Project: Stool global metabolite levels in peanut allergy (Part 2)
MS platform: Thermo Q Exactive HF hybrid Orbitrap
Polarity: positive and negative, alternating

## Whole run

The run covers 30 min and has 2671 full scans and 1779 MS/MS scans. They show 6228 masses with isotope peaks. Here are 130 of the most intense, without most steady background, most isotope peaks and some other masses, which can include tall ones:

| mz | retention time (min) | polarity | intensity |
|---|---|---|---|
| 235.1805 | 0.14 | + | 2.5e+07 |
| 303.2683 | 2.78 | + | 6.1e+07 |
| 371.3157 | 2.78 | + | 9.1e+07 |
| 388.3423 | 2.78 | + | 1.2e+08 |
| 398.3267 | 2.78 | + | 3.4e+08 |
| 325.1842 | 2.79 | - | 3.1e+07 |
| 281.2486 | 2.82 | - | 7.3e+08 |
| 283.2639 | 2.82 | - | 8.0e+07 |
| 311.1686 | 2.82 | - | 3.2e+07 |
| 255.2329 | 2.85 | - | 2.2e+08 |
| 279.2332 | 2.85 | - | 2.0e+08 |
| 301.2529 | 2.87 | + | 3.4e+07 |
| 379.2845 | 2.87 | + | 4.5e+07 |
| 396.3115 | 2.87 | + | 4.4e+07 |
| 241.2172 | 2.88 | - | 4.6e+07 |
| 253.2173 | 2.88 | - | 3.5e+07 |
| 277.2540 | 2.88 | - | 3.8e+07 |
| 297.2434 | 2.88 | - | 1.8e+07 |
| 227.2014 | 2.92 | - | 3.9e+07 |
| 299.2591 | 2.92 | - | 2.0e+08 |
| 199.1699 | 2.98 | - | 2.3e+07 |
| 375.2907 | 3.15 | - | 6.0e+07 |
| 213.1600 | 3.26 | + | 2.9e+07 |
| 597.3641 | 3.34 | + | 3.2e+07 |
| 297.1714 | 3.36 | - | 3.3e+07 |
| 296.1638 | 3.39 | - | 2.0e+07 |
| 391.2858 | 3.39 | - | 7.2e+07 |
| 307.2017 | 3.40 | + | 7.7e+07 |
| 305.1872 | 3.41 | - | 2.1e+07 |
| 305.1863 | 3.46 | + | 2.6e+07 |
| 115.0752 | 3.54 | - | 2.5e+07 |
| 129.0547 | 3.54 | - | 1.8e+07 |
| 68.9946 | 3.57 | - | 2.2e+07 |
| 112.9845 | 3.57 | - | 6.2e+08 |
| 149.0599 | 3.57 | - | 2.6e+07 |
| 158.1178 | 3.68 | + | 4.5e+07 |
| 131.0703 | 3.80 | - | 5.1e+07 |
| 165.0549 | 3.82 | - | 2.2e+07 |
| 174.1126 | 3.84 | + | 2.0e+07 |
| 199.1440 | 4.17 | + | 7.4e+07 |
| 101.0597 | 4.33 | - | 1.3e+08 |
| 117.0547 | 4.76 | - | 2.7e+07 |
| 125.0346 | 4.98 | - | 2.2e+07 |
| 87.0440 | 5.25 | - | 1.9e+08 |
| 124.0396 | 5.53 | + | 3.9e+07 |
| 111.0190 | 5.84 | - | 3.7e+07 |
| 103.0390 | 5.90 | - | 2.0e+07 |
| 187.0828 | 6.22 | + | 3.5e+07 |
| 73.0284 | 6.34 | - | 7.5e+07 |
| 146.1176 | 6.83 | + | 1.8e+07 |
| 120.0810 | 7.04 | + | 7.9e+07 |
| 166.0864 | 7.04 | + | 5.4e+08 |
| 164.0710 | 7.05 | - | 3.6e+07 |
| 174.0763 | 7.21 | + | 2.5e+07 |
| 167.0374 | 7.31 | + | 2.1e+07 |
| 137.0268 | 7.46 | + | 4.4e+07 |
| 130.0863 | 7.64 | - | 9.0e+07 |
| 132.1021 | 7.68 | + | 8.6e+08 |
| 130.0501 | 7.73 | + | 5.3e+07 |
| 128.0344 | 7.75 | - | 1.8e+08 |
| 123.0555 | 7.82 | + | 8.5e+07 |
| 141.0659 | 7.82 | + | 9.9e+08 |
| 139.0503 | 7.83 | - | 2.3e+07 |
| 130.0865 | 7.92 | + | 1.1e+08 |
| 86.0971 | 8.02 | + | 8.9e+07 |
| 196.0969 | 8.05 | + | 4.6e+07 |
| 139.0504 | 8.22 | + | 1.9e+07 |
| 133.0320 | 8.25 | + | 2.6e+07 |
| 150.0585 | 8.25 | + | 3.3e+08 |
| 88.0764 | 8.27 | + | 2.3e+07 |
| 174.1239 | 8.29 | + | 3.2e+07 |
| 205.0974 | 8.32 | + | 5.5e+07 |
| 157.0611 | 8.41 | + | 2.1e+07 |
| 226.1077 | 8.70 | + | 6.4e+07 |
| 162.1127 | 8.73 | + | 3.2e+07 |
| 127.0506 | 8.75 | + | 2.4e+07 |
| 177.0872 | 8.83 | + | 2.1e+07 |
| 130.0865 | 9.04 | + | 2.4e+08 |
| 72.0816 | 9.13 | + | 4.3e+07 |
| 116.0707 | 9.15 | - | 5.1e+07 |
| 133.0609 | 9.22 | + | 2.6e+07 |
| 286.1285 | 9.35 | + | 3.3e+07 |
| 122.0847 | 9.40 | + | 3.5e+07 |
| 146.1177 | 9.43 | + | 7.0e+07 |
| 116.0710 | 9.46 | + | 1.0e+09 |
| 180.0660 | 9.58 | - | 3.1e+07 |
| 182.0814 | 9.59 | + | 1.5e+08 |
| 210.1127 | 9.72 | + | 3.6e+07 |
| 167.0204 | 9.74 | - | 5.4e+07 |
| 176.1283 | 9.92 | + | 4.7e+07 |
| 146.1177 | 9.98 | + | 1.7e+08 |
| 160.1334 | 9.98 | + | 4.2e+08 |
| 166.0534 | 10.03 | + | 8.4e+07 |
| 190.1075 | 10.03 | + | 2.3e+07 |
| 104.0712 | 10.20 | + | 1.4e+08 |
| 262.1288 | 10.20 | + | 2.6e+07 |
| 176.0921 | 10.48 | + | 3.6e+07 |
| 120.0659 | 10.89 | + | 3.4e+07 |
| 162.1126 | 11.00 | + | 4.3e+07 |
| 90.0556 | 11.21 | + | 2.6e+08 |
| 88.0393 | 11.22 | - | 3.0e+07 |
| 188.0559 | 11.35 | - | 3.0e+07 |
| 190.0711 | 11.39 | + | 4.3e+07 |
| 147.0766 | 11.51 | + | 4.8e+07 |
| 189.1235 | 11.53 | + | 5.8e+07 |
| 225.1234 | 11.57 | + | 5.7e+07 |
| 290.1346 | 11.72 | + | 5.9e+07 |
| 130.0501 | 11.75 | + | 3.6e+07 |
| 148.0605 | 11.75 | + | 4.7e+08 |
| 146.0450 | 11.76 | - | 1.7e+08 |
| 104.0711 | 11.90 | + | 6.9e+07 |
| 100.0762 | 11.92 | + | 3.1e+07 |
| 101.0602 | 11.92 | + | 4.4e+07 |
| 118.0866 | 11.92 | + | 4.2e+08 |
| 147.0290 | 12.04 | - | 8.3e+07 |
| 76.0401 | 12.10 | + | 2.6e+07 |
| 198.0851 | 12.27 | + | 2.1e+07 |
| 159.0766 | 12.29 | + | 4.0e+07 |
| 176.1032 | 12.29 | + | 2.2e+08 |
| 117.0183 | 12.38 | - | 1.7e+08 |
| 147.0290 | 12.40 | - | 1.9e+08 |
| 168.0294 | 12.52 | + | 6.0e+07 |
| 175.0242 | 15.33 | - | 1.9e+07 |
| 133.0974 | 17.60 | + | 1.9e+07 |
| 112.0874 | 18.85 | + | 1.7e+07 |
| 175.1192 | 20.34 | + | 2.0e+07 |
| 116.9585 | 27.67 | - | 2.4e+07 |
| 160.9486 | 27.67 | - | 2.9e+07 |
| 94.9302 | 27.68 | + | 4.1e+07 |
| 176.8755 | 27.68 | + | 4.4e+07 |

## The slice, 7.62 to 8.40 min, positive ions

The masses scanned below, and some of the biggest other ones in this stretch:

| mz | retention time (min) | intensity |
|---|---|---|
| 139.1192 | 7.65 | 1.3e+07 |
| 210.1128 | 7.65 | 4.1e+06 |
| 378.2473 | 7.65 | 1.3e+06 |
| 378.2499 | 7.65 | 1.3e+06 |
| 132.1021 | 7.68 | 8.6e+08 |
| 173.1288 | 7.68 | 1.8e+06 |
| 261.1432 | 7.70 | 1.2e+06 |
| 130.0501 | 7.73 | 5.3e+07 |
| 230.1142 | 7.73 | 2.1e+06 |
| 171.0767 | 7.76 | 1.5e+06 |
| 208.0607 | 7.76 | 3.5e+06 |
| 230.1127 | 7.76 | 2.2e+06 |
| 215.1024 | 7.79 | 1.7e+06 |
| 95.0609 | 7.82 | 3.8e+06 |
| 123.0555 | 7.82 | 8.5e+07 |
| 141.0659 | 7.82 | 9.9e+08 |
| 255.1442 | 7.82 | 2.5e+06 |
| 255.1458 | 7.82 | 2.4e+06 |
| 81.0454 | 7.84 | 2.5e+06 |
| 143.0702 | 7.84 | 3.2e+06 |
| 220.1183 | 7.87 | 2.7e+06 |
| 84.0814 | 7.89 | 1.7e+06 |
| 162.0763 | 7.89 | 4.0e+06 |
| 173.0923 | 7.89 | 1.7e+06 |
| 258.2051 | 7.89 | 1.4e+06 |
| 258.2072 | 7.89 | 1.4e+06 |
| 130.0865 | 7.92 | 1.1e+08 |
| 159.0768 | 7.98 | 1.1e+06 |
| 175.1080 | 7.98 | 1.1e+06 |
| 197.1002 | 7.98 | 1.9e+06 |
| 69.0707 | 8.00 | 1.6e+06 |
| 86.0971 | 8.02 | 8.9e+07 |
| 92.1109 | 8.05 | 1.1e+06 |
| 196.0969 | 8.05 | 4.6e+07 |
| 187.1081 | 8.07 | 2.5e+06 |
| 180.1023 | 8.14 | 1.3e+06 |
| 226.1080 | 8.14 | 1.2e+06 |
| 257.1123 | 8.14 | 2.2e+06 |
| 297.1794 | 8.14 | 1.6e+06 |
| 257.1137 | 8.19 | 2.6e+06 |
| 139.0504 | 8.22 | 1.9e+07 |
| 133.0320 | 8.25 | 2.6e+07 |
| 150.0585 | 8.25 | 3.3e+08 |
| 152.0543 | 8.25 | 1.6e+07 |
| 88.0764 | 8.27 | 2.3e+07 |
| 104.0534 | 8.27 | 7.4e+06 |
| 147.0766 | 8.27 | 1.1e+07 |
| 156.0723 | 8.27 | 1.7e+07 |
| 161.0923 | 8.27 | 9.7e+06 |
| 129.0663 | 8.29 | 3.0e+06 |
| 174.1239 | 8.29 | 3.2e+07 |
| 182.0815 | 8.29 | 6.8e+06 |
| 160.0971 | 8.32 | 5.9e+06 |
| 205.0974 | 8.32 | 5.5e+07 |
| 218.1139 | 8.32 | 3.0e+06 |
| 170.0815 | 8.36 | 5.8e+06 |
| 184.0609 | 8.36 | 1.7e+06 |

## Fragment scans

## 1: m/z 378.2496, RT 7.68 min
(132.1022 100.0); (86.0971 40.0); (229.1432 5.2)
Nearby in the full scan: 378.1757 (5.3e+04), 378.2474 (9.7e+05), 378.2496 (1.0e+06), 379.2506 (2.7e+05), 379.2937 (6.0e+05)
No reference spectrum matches. Formula candidates: C18H36NO7+, score 0.77. Fragments with one fitting formula: 86.0971 C5H12N+. Often a marker: 86.0971 (leucine or isoleucine immonium); isomers are possible. The spectrum may be mixed.

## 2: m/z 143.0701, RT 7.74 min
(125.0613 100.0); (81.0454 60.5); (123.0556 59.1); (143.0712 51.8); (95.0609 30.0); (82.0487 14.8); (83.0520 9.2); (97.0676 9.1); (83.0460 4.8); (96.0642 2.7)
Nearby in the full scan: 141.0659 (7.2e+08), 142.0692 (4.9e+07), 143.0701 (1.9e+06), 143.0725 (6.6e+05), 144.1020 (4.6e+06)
Best ion formula, uncertain: C7H11O3+. This spectrum alone may not be enough to confirm it. Much of the strong signal is not assigned to this ion.

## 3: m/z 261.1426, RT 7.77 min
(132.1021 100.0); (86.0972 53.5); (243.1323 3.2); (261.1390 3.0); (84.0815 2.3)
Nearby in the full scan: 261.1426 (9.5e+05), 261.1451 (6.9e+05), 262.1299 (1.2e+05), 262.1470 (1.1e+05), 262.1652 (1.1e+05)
Likely formula C11H20N2O5 ([M+H]+, ion C11H21N2O5+). Class: Carboxylic acids and derivatives.
Possible structures for C11H20N2O5 [M+H]+ (probability):
gamma-Glutamylleucine, CC(C)CC(NC(=O)CCC(N)C(=O)O)C(=O)O: 0.22
gamma-Glu-Ile, CCC(C)C(NC(=O)CCC(N)C(=O)O)C(=O)O: 0.09
2-[[(4S)-4-amino-4-carboxybutanoyl]amino]hexanoic acid, CCCCC(NC(=O)CCC(N)C(=O)O)C(=O)O: 0.05
Glu-Leu, CC(C)CC(NC(=O)C(N)CCC(=O)O)C(=O)O: 0.04
not listed: 0.60
Fragment ions:
86.0972: C5H12N+
132.1021: C6H14NO2+

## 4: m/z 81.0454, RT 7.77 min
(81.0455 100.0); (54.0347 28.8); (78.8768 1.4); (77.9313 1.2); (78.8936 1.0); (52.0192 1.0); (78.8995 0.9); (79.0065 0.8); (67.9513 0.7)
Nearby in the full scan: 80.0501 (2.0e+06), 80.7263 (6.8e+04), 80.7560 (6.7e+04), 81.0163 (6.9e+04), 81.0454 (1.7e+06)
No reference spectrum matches. Formula candidates: C4H5N2+, score 0.56. If right, neutral C4H4N2, [M+H]+. Neutral losses: HCN to 54.0347. Fragments with one fitting formula: 54.0347 C3H4N+.

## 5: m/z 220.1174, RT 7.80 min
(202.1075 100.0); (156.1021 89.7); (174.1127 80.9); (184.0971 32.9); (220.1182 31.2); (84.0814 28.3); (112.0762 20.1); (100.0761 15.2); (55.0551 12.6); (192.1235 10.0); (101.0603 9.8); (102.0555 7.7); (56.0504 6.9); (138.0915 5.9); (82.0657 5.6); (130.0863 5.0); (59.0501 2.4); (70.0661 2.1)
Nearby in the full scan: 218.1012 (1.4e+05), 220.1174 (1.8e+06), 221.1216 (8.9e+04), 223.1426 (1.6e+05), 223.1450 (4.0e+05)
Level 3: related to the [M+H]+ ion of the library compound, CC(O)C(NC(C)C(O)O)C(=O)O, with +C2H2 (+26.0157 Da). So [M+H]+ of C9H17NO5. Likely change: C2H2 more (two carbons and a double bond). The link is tentative.
Fragment ions:
56.0504: C3H6N+
70.0661: C4H8N+
82.0657: C5H8N+
84.0814: C5H10N+
100.0761: C5H10NO+
102.0555: C4H8NO2+
112.0762: C6H10NO+
130.0863: C6H12NO2+ (loss of C3H6O3)
138.0915: C8H12NO+
156.1021: C8H14NO2+ (loss of CH2O2 + H2O)
174.1127: C8H16NO3+ (loss of CH2O2)
184.0971: C9H14NO3+ (loss of 2 H2O)
202.1075: C9H16NO4+ (loss of H2O)
220.1182: precursor

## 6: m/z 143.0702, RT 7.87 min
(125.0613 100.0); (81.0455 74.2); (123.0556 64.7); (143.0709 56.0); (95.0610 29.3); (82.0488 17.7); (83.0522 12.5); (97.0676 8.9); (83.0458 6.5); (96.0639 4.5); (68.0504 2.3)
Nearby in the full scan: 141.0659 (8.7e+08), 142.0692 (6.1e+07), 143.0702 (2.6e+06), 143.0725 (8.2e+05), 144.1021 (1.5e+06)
Best ion formula, uncertain: C7H11O3+. This spectrum alone may not be enough to confirm it. Much of the strong signal is not assigned to this ion.

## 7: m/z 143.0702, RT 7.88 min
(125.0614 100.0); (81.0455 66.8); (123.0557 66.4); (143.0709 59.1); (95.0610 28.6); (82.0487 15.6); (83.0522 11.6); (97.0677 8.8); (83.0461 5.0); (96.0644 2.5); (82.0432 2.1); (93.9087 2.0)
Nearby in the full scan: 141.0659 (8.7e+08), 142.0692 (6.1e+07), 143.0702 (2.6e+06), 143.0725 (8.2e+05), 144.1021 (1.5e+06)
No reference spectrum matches. No formula scored well. Fragments with one fitting formula: 95.0610 C5H7N2+, 81.0455 C4H5N2+.

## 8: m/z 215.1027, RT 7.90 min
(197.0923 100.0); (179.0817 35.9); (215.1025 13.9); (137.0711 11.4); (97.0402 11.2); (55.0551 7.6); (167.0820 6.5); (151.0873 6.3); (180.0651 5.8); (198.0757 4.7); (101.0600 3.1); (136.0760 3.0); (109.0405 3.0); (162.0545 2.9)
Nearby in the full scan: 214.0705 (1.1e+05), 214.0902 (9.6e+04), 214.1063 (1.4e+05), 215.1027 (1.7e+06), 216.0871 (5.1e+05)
Likely formula C9H14N2O4 ([M+H]+, ion C9H15N2O4+).
Possible structures for C9H14N2O4 [M+H]+ (probability):
O=C(O)CCCC1OCC2NC(=O)NC21 (in silico): 0.09
O=C1NC(O)C=CN1C1CCC(CO)O1: 0.04
O=C(O)CCC1(C2CC2)NC(O)NC1=O: 0.03
not listed: 0.84
Fragment ions:
55.0551: C4H7+
97.0402: C4H5N2O+
137.0711: C7H9N2O+ (loss of C2H6O3)
151.0873: C8H11N2O+ (loss of CH2O2 + H2O)
167.0820: C8H11N2O2+ (loss of CH4O2)
179.0817: C9H11N2O2+ (loss of 2 H2O)
180.0651: C9H10NO3+ (loss of H2O + NH3)
197.0923: C9H13N2O3+ (loss of H2O)
198.0757: C9H12NO4+ (loss of NH3)
215.1025: precursor

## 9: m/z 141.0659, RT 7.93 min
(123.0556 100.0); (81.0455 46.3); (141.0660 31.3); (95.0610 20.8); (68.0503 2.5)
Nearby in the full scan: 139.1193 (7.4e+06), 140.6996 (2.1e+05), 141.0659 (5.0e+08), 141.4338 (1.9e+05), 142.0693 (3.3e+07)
Tentatively imidazole propionate, O=C(O)CCc1c[nH]cn1 (C6H8N2O2, [M+H]+). Class: Azoles.
Possible structures for C6H8N2O2 [M+H]+ (probability):
imidazole propionate, O=C(O)CCc1c[nH]cn1: 0.53
2-(1,2-dihydropyrazin-2-yl)acetic acid, O=C(O)CC1C=NC=CN1: 0.05
not listed: 0.42
Fragment ions:
81.0455: C4H5N2+ (loss of C2H4O2)
95.0610: C5H7N2+ (loss of CH2O2)
123.0556: C6H7N2O+ (loss of H2O)
141.0660: precursor

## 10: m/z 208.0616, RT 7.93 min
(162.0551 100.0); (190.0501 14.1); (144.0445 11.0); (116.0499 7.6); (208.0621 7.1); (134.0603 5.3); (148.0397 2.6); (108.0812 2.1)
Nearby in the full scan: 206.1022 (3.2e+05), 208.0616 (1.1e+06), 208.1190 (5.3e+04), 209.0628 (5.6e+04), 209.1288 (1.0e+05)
Likely formula C10H9NO4 ([M+H]+, ion C10H10NO4+). Class: Indoles and derivatives.
Possible structures for C10H9NO4 [M+H]+ (probability):
2-(7-hydroxy-2-oxo-1,3-dihydroindol-3-yl)acetic acid, O=C(O)CC1C(=O)Nc2c(O)cccc21: 0.14
2-(6-hydroxy-2-oxo-1,3-dihydroindol-3-yl)acetic acid, O=C(O)CC1C(=O)Nc2cc(O)ccc21: 0.05
2-(5-hydroxy-2-oxo-1,3-dihydroindol-3-yl)acetic acid, O=C(O)CC1C(=O)Nc2ccc(O)cc21 (in silico): 0.03
not listed: 0.78
Fragment ions:
116.0499: C8H6N+ (loss of C2H4O4)
134.0603: C8H8NO+ (loss of C2H2O3)
144.0445: C9H6NO+ (loss of CH2O2 + H2O)
162.0551: C9H8NO2+ (loss of CH2O2)
190.0501: C10H8NO3+ (loss of H2O)
208.0621: precursor

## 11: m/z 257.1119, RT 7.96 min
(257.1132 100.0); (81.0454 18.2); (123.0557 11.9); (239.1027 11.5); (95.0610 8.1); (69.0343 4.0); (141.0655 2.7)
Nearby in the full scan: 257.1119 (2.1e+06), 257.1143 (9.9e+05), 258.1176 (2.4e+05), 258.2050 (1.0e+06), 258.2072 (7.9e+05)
Best ion formula, uncertain: C11H17N2O5+.
Fragment ions:
69.0343: C4H5O+
81.0454: C4H5N2+
95.0610: C5H7N2+
123.0557: C6H7N2O+
141.0655: C6H9N2O2+
239.1027: C11H15N2O4+ (loss of H2O)
257.1132: precursor

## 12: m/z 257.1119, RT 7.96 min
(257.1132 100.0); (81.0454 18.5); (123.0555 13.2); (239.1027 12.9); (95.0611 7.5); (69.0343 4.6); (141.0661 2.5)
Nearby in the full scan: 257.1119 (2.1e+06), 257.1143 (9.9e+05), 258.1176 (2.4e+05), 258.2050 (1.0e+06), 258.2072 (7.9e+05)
Best ion formula, uncertain: C11H17N2O5+.
Fragment ions:
69.0343: C4H5O+
81.0454: C4H5N2+
95.0611: C5H7N2+
123.0555: C6H7N2O+
141.0661: C6H9N2O2+
239.1027: C11H15N2O4+ (loss of H2O)
257.1132: precursor

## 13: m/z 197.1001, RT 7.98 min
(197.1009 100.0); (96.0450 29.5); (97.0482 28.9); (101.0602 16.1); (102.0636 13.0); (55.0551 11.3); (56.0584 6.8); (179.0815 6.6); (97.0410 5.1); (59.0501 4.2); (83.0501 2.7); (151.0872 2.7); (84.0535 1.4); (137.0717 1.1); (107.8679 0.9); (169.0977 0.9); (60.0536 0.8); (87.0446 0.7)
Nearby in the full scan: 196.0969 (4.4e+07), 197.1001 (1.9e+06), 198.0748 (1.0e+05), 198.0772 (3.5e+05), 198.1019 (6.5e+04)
The ion is C10H14NO3+. The selected precursor is its M+1 isotope peak.

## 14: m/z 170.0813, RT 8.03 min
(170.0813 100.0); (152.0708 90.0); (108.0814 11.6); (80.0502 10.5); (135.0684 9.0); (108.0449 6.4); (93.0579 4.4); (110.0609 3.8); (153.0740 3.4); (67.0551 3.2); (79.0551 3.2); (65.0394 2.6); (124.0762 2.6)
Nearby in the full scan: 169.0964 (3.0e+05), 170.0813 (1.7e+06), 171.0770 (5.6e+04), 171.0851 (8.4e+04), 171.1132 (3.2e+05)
Level 3: related to the [M+H]+ ion of 5-acetyl-2,6-dimethyl-2,3-dihydro-1H-pyridin-4-one, CC(=O)C1=C(C)NC(C)CC1=O, with +O -CH2 (+1.9793 Da). That gives C8H11NO3 ([M+H]+). Treat the relationship as a lead only.
Fragment ions:
79.0551: C6H7+ (loss of C2H5NO3)
80.0502: C5H6N+ (loss of C3H6O3)
108.0449: C6H6NO+ (loss of C2H6O2)
108.0814: C7H10N+ (loss of CH2O3)
110.0609: C6H8NO+ (loss of C2H4O2)
124.0762: C7H10NO+ (loss of CH2O2)
152.0708: C8H10NO2+ (loss of H2O)
170.0813: precursor

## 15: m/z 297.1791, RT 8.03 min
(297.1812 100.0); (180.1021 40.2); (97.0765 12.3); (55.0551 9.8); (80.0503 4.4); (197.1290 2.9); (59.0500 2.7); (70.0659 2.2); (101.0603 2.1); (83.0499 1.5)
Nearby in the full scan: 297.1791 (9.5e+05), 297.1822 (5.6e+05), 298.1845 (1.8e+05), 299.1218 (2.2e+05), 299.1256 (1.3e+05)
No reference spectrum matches. No formula scored well. Fragments with one fitting formula: 101.0603 C5H9O2+, 97.0765 C5H9N2+, 80.0503 C5H6N+, 70.0659 C4H8N+, 59.0500 C3H7O+, 55.0551 C4H7+.

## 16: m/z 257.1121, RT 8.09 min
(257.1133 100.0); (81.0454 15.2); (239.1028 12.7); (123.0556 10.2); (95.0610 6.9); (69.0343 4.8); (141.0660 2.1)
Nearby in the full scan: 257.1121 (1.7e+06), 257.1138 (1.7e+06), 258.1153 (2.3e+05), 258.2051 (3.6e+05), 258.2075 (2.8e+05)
Best ion formula, uncertain: C11H17N2O5+. The spectrum may be mixed.
Fragment ions:
69.0343: C4H5O+
81.0454: C4H5N2+
95.0610: C5H7N2+
123.0556: C6H7N2O+
141.0660: C6H9N2O2+
239.1028: C11H15N2O4+ (loss of H2O)
257.1133: precursor

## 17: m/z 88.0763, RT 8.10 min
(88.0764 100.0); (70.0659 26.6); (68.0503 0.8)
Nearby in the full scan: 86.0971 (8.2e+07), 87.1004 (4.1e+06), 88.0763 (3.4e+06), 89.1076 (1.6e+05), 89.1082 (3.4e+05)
The ion is C4H10NO+.
Possible structures (probability):
Diethanolamine, OCCNCCO as [M+H-H2O]+: 0.28
1,2-dimethylaziridin-2-ol, CN1CC1(C)O as [M+H]+: 0.05
2-(1-Aziridinyl)ethanol, OCCN1CC1 as [M+H]+: 0.04
not listed: 0.63
Fragment ions:
70.0659: C4H8N+ (loss of H2O)
88.0764: precursor

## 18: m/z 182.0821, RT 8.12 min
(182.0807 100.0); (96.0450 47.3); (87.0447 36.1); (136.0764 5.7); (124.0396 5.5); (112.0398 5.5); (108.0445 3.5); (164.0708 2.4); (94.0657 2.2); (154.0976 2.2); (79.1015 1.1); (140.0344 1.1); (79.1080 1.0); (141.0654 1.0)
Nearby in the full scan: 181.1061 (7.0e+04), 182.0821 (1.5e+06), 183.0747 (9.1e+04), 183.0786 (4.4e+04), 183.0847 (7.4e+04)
The ion is C9H12NO3+.
Fragment ions:
87.0447: C4H7O2+ (loss of C5H5NO)
94.0657: C6H8N+ (loss of C3H4O3)
96.0450: C5H6NO+ (loss of C4H6O2)
108.0445: C6H6NO+ (loss of C3H6O2)
112.0398: C5H6NO2+ (loss of C4H6O)
124.0396: C6H6NO2+ (loss of C3H6O)
136.0764: C8H10NO+ (loss of CH2O2)
164.0708: C9H10NO2+ (loss of H2O)
182.0807: precursor

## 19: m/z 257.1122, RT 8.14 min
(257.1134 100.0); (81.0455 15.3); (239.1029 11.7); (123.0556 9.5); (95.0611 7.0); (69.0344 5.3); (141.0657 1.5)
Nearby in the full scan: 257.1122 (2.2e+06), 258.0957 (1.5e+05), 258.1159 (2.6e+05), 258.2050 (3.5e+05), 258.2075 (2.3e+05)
Best ion formula, uncertain: C11H17N2O5+.
Fragment ions:
69.0344: C4H5O+
81.0455: C4H5N2+
95.0611: C5H7N2+
123.0556: C6H7N2O+
141.0657: C6H9N2O2+
239.1029: C11H15N2O4+ (loss of H2O)
257.1134: precursor

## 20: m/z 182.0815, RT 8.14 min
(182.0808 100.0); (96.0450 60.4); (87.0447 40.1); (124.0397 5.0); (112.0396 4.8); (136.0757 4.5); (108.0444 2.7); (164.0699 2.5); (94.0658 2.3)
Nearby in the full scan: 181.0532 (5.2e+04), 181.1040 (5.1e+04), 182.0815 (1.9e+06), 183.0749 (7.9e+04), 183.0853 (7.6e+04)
The ion is C9H12NO3+.
Fragment ions:
87.0447: C4H7O2+ (loss of C5H5NO)
96.0450: C5H6NO+ (loss of C4H6O2)
108.0444: C6H6NO+ (loss of C3H6O2)
112.0396: C5H6NO2+ (loss of C4H6O)
124.0397: C6H6NO2+ (loss of C3H6O)
136.0757: C8H10NO+ (loss of CH2O2)
164.0699: C9H10NO2+ (loss of H2O)
182.0808: precursor

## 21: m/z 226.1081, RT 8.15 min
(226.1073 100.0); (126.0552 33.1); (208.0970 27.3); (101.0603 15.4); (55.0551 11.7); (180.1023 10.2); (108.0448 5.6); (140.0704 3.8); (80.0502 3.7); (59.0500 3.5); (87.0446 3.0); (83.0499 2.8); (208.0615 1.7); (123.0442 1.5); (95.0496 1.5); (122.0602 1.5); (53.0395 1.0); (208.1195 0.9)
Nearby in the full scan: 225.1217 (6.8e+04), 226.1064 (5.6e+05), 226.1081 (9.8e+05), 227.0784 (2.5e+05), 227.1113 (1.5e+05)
Likely formula C11H15NO4 ([M+H]+, ion C11H16NO4+).
Fragment ions:
55.0551: C4H7+
59.0500: C3H7O+
80.0502: C5H6N+
83.0499: C5H7O+
87.0446: C4H7O2+
95.0496: C6H7O+
101.0603: C5H9O2+
108.0448: C6H6NO+
122.0602: C7H8NO+
123.0442: C7H7O2+
126.0552: C6H8NO2+
140.0704: C7H10NO2+ (loss of C4H6O2)
180.1023: C10H14NO2+ (loss of CH2O2)
208.0970: C11H14NO3+ (loss of H2O)
226.1073: precursor

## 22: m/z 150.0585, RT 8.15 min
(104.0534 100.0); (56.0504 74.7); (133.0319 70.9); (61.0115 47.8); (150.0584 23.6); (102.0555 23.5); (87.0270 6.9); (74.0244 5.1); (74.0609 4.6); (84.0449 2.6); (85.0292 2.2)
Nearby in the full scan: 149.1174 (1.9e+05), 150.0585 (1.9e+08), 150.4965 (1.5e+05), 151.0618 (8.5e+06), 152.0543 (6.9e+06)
[M+H]+, C5H11NO2S, CSCCC(N)C(=O)O, Methionine [level 2]. Belongs to Carboxylic acids and derivatives.
Fragment ions:
56.0504: C3H6N+ (loss of C2H6O2S)
61.0115: C2H5S+ (loss of C3H7NO2)
74.0244: C2H4NO2+ (loss of C3H8S)
74.0609: C3H8NO+ (loss of C2H4OS)
84.0449: C4H6NO+
85.0292: C4H5O2+
87.0270: C4H7S+ (loss of CH5NO2)
102.0555: C4H8NO2+ (loss of CH4S)
104.0534: C4H10NS+ (loss of CH2O2)
133.0319: C5H9O2S+ (loss of NH3)
150.0584: precursor

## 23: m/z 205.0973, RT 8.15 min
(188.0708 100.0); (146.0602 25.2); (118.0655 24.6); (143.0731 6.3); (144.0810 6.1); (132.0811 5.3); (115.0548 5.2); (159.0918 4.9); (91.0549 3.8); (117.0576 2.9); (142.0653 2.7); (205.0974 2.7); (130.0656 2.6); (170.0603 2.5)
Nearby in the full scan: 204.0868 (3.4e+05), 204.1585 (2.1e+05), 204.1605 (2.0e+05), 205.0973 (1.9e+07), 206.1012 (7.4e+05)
Tryptophan, C11H12N2O2, [M+H]+, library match (level 2). SMILES NC(Cc1c[nH]c2ccccc12)C(=O)O. Belongs to Indoles and derivatives.
Fragment ions:
91.0549: C7H7+
115.0548: C9H7+ (loss of C2H6N2O2)
118.0655: C8H8N+ (piece *c1c[nH]c2ccccc12)
130.0656: C9H8N+ indolylmethyl (quinolinium)
132.0811: C9H10N+ (piece *Cc1c[nH]c2ccccc12)
142.0653: C10H8N+ (loss of CH5NO2)
144.0810: C10H10N+ (loss of CH3NO2)
146.0602: C9H8NO+ (loss of C2H5NO)
159.0918: C10H11N2+ tryptophan immonium
170.0603: C11H8NO+ (loss of H2O + NH3)
188.0708: C11H10NO2+ (loss of NH3)
205.0974: precursor

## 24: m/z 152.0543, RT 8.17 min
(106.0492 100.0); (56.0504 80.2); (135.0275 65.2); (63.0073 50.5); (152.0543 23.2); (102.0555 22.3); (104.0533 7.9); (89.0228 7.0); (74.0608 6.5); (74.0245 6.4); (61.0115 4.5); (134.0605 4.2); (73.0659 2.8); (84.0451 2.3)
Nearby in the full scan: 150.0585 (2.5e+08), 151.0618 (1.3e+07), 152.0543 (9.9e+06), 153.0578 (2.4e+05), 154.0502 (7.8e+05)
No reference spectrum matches. No formula scored well. Neutral losses: NH3 to 135.0275, CH2O2 to 106.0492. Fragments with one fitting formula: 106.0492 C3H8NO3+, 102.0555 C4H8NO2+, 89.0228 C3H5O3+, 74.0608 C3H8NO+, 74.0245 C2H4NO2+.

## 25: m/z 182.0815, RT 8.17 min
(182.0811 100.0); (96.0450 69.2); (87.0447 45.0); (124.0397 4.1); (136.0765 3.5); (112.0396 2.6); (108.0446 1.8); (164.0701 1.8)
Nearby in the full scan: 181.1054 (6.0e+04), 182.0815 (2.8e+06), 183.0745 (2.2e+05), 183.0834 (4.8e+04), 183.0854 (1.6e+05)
The ion is C9H12NO3+.
Fragment ions:
87.0447: C4H7O2+ (loss of C5H5NO)
96.0450: C5H6NO+ (loss of C4H6O2)
124.0397: C6H6NO2+ (loss of C3H6O)
136.0765: C8H10NO+ (loss of CH2O2)
182.0811: precursor

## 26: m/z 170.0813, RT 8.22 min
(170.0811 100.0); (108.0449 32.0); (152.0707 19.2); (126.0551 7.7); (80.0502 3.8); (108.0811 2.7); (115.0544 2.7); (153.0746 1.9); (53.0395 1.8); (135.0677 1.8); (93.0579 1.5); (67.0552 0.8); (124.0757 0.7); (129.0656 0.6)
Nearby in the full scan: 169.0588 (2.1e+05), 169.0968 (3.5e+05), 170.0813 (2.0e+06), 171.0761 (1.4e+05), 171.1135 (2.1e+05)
Likely formula C8H11NO3 ([M+H]+, ion C8H12NO3+).
Fragment ions:
53.0395: C4H5+
80.0502: C5H6N+ (loss of C3H6O3)
108.0449: C6H6NO+ (loss of C2H6O2)
108.0811: C7H10N+ (loss of CH2O3)
126.0551: C6H8NO2+ (loss of C2H4O)
152.0707: C8H10NO2+ (loss of H2O)
170.0811: precursor

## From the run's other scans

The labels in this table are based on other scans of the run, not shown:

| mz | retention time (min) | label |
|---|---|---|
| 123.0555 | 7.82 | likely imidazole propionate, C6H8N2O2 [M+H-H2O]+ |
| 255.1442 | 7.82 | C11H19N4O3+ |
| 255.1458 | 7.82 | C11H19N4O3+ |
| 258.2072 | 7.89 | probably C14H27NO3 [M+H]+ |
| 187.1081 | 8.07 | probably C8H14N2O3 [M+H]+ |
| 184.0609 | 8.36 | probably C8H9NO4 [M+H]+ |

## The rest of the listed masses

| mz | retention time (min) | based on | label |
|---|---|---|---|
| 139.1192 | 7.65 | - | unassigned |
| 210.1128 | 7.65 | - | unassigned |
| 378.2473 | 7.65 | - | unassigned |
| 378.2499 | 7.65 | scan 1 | unassigned |
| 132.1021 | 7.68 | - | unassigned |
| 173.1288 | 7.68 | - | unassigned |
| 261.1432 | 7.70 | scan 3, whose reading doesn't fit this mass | unassigned |
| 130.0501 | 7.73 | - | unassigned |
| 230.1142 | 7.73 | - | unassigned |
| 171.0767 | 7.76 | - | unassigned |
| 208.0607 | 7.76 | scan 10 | probably C10H9NO4 [M+H]+ |
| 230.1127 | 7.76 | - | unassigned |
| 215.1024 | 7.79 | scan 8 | probably C9H14N2O4 [M+H]+ |
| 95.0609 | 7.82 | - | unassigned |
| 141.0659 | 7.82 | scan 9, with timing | probably [M+H]+ of the molecule that gives 123.0555 (likely imidazole propionate) |
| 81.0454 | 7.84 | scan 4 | unassigned |
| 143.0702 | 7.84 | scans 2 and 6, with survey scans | probably an isotope peak of 141.0659, and not the ion that its scan alone suggests |
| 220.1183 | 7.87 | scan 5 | probably C9H17NO5 [M+H]+ |
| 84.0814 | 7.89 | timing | probably an in-source fragment of the molecule that gives 220.1183 (C9H17NO5) |
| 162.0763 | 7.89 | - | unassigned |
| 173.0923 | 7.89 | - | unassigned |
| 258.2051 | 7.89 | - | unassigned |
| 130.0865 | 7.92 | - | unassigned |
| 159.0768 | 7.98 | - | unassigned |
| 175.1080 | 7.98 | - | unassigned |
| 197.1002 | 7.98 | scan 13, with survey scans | probably an isotope peak of 196.0969 |
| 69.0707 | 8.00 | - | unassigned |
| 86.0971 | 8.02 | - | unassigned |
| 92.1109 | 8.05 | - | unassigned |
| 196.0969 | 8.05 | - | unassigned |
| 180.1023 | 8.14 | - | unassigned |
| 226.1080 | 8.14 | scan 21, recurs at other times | probably C11H15NO4 [M+H]+ (perhaps background, or a peak's tail) |
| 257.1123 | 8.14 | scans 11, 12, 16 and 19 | tentatively C11H17N2O5+ |
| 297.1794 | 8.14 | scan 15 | unassigned |
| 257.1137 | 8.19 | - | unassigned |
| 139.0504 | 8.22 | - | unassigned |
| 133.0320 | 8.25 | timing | probably [M+H-NH3]+ of the molecule that gives 150.0585 (putatively Methionine) |
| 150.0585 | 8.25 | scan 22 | putatively Methionine, C5H11NO2S [M+H]+ |
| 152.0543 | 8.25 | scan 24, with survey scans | probably an isotope peak of 150.0585 |
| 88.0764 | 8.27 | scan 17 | C4H10NO+ |
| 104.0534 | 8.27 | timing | probably an in-source fragment of the molecule that gives 150.0585 (putatively Methionine) |
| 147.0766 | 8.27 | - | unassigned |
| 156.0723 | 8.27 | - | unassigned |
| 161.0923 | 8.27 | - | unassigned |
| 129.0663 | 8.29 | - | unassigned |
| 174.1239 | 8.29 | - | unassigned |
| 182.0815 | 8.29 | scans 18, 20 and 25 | C9H12NO3+ |
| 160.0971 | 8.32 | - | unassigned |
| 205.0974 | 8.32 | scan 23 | putatively Tryptophan, C11H12N2O2 [M+H]+ |
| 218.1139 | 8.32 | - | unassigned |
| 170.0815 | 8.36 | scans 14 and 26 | probably C8H11NO3 [M+H]+ |

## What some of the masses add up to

- At 7.82 min, 2 masses probably come from one molecule, likely imidazole propionate (C6H8N2O2): 123.0555 [M+H-H2O]+ and 141.0659 [M+H]+.
- At 7.87 min, 2 masses probably come from one molecule, C9H17NO5: 220.1183 [M+H]+ and 84.0814 fragment.
- At 8.25 min, 3 masses probably come from one molecule, putatively Methionine (C5H11NO2S): 150.0585 [M+H]+, 133.0320 [M+H-NH3]+ and 104.0534 fragment.